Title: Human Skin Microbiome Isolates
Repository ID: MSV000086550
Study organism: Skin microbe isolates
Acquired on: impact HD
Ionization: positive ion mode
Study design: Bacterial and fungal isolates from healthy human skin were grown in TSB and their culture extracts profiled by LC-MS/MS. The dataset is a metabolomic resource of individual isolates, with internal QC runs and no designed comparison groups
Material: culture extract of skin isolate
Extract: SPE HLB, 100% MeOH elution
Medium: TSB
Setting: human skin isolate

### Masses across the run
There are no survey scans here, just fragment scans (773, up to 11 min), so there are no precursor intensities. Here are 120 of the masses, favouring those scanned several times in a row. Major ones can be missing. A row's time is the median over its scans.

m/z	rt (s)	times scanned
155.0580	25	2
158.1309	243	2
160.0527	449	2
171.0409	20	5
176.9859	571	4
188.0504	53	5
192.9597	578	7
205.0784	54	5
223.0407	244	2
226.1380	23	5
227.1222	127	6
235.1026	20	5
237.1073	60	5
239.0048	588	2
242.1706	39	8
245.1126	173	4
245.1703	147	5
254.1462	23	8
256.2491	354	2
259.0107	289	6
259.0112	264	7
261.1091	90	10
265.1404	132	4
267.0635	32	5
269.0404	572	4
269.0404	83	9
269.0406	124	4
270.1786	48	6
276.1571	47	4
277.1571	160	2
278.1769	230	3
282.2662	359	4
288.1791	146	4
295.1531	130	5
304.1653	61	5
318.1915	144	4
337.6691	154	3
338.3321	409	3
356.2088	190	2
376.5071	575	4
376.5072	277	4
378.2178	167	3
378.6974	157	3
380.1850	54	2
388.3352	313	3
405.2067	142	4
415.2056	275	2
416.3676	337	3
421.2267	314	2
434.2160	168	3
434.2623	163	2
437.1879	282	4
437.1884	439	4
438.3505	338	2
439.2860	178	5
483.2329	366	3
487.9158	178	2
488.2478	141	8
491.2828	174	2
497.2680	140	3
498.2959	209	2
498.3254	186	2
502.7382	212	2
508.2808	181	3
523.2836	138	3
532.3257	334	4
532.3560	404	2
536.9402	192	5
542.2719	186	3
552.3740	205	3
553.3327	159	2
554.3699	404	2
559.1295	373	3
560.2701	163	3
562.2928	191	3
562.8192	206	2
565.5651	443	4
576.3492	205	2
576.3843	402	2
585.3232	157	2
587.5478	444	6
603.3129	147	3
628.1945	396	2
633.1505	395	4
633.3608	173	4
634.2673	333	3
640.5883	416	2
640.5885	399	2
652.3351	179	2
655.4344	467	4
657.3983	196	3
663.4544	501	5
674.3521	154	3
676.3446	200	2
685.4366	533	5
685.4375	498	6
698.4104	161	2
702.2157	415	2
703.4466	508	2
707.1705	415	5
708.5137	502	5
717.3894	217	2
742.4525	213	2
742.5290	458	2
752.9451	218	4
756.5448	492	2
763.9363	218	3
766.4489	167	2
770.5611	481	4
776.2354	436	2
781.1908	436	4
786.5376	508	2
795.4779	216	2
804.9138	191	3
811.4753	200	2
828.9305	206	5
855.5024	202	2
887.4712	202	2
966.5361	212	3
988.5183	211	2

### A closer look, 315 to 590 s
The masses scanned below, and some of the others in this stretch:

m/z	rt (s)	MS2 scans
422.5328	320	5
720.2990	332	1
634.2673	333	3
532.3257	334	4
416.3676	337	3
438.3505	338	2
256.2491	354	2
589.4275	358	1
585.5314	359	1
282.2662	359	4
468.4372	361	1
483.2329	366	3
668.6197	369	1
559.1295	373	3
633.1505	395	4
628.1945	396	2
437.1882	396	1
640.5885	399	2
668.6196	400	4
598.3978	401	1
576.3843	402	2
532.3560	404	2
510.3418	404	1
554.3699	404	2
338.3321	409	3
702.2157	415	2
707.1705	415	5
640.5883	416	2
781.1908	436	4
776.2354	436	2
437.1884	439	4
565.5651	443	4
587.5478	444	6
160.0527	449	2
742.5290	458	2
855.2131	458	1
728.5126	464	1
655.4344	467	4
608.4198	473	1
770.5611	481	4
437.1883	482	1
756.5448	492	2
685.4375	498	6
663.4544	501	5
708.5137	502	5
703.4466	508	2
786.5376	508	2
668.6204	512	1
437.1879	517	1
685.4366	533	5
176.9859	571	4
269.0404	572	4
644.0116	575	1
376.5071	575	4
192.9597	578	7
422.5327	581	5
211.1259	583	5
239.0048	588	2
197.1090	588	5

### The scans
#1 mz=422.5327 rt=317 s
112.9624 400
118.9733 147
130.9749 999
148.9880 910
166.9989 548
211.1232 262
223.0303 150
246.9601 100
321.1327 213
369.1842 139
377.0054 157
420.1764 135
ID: Likely inorganic or metal-containing ion.

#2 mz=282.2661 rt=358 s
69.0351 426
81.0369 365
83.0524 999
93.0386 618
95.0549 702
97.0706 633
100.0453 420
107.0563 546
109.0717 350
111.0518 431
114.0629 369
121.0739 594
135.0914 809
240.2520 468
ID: No annotation.

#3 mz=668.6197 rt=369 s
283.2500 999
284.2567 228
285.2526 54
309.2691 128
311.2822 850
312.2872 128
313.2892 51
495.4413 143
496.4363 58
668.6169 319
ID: Tentative composition C41H82NO5+. The call may need more than this one scan.
Fragment ions: 668.6169 = C41H82NO5+ (precursor); 496.4363 = C30H58NO4+; 495.4413 = C31H59O4+

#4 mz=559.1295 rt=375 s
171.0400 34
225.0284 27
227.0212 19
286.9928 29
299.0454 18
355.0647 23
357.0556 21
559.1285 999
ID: Tentative composition C26H25ClN6NaO3S+. A better scan would help confirm this.
Structure candidates for C26H25ClN6O3S [M+Na]+, most likely first: N#CCCN(C1CCCC1)S(=O)(=O)c1ccc(Nc2ncc3c(n2)-c2ccc(Cl)cc2NC(=O)C3)cc1: 8%; [C-]#[N+]CCN(C1CCCC1)S(=O)(=O)c1ccc(Nc2ncc3c(n2)-c2ccc(Cl)cc2NC(=O)C3)cc1: 3%; something else: 89%

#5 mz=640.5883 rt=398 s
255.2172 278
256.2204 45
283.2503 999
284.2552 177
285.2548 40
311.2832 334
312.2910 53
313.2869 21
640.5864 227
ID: Tentative composition C39H78NO5+.

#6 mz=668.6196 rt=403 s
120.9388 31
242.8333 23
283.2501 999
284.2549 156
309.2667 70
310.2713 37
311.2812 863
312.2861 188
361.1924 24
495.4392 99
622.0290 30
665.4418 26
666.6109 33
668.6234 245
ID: Tentative composition C41H82NO5+. The call may need more than this one scan.
Fragment ions: 668.6234 = C41H82NO5+ (precursor); 495.4392 = C31H59O4+

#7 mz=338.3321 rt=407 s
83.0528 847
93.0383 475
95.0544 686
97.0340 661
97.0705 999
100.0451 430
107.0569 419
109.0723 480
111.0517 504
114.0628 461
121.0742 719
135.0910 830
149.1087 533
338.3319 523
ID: Unknown.

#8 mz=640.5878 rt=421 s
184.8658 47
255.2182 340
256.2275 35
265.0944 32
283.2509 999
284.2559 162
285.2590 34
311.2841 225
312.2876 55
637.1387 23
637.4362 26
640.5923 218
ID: Tentative composition C39H78NO5+.

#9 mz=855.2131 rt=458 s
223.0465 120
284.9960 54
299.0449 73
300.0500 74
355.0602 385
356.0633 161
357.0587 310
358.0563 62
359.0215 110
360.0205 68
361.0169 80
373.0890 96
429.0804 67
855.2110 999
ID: Tentative composition C42H40NaO18+. A better scan would help confirm this.
Fragment ions: 855.2110 = C42H40NaO18+ (precursor); 373.0890 = C17H18NaO8+; 361.0169 = C14H10NaO10+; 359.0215 = C11H12NaO12+; 357.0587 = C16H14NaO8+

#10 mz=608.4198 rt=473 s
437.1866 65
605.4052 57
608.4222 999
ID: Tentative composition C31H64NO6P2+. A better scan would help confirm this.

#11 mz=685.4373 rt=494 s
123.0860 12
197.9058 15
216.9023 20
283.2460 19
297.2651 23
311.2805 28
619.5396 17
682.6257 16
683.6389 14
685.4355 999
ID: Ion formula C42H63NaO4P+; adduct and structure open. This ion alone may not settle the call.

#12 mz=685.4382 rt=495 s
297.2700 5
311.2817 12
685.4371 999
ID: Tentative composition C42H63NaO4P+. This ion alone may not settle the call.

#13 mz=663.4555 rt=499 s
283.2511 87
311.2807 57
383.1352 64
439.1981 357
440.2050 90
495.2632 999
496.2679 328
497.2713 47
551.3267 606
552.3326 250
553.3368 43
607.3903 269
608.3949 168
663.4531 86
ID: [M+H]+, C42H63O4P, CC(C)(C)c1ccc(OP(=O)(Oc2ccc(C(C)(C)C)cc2C(C)(C)C)Oc2ccc(C(C)(C)C)cc2C(C)(C)C)c(C(C)(C)C)c1, Tris(2,4-di-tert-butylphenyl)phosphate [level 2].
Fragment ions: 663.4531 = C42H64O4P+ (precursor); 607.3903 = C38H56O4P+ (C4H8 lost); 551.3267 = C34H48O4P+

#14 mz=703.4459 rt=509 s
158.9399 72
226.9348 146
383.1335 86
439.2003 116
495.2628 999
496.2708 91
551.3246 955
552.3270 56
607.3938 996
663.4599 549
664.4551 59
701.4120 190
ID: Tentative composition C42H65NaO5P+.
Fragment ions: 551.3246 = C32H49NaO4P+; 495.2628 = C28H41NaO4P+; 439.2003 = C24H33NaO4P+

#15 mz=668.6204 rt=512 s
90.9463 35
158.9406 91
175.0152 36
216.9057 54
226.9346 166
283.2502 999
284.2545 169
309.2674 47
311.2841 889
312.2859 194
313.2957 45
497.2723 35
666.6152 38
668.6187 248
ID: Tentative composition C41H82NO5+. The call may need more than this one scan.

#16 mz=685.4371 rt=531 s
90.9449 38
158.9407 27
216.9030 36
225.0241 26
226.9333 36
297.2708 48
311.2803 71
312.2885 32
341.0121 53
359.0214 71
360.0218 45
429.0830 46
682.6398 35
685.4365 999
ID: Ion formula C42H63NaO4P+; adduct and structure open. This ion alone may not settle the call.

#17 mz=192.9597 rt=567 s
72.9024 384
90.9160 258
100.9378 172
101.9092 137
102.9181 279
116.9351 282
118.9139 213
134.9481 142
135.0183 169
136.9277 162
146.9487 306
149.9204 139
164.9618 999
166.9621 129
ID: Likely inorganic or metal-containing ion.

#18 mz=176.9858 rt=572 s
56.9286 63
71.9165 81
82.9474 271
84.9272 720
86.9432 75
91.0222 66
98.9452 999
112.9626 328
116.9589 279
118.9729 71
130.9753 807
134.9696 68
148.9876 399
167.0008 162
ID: Likely inorganic or metal-containing ion.

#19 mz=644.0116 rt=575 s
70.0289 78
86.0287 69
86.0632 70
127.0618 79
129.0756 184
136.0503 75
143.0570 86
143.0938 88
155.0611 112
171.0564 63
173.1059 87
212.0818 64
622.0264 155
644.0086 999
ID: Likely inorganic or metal-containing ion. A better scan would help confirm this.

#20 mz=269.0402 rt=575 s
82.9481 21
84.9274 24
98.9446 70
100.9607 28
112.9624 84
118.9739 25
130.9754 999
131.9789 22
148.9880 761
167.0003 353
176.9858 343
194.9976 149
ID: Likely inorganic or metal-containing ion.

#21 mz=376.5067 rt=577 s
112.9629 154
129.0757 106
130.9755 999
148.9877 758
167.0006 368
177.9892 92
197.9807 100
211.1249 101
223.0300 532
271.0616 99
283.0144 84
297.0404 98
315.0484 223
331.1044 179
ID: Likely inorganic or metal-containing ion. A better scan would help confirm this.

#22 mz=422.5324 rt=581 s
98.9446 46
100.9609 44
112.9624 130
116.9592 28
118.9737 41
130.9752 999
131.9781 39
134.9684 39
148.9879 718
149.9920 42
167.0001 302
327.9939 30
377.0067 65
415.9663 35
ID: Likely inorganic or metal-containing ion.

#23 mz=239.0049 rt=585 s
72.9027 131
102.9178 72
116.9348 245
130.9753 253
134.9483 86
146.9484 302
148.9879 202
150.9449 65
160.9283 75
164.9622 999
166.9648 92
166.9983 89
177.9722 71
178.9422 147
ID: Likely inorganic or metal-containing ion.

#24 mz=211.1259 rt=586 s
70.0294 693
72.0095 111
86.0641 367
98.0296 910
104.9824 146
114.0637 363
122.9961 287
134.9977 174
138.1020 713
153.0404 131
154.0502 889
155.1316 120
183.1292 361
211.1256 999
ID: No confident match or formula.

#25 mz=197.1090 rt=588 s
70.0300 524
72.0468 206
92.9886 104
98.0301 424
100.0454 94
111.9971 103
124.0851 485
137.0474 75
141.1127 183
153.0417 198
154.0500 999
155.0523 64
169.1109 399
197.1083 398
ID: Likely inorganic or metal-containing ion. A better scan would help confirm this.

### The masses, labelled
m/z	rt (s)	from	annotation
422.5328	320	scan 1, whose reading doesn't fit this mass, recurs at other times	unknown (perhaps background, or a peak's tail)
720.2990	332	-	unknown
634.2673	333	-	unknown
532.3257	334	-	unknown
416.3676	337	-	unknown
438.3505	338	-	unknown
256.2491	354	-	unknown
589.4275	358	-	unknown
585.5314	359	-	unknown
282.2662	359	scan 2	unknown
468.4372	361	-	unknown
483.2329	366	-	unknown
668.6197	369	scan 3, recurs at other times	tentatively C41H82NO5+ (perhaps background, or a peak's tail)
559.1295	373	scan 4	tentatively C26H25ClN6NaO3S+
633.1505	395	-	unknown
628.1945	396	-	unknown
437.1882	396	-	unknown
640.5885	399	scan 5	tentatively C39H78NO5+
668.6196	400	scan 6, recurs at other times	tentatively C41H82NO5+ (perhaps background, or a peak's tail)
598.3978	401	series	likely an ethoxylated polymer, one of a series with steps of C2H4O
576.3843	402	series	likely an ethoxylated polymer, one of a series with steps of C2H4O
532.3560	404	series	likely an ethoxylated polymer, one of a series with steps of C2H4O
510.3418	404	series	likely an ethoxylated polymer, one of a series with steps of C2H4O
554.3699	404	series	likely an ethoxylated polymer, one of a series with steps of C2H4O
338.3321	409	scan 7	unknown
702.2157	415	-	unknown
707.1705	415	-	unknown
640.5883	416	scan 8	tentatively C39H78NO5+
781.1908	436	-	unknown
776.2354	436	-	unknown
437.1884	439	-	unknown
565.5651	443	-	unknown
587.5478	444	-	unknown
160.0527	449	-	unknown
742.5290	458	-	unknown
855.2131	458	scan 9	tentatively C42H40NaO18+
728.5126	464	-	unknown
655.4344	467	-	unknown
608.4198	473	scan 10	tentatively C31H64NO6P2+
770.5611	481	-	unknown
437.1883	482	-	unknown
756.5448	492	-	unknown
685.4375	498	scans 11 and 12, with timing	probably [M+Na]+ of the molecule that gives 663.4544 (putatively Tris(2,4-di-tert-butylphenyl)phosphate), usually a lab contaminant
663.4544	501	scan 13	putatively Tris(2,4-di-tert-butylphenyl)phosphate, C42H63O4P [M+H]+, usually a lab contaminant
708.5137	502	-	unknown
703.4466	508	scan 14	tentatively C42H65NaO5P+
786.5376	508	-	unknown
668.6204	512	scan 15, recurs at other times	tentatively C41H82NO5+ (perhaps background, or a peak's tail)
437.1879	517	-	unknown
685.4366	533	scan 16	probably C42H63NaO4P+
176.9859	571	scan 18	probably an inorganic or metal-containing ion
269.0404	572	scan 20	probably an inorganic or metal-containing ion
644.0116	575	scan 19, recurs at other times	probably an inorganic or metal-containing ion (perhaps background, or a peak's tail)
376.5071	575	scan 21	probably an inorganic or metal-containing ion
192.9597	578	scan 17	probably an inorganic or metal-containing ion
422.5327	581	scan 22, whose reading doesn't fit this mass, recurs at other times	unknown (perhaps background, or a peak's tail)
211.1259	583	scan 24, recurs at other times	unknown (perhaps background, or a peak's tail)
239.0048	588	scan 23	probably an inorganic or metal-containing ion
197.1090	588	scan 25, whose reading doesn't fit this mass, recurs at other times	unknown (perhaps background, or a peak's tail)

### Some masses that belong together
- At 501 s, 2 masses probably come from one molecule, putatively Tris(2,4-di-tert-butylphenyl)phosphate (C42H63O4P), usually a lab contaminant: 663.4544 [M+H]+ and 685.4375 [M+Na]+.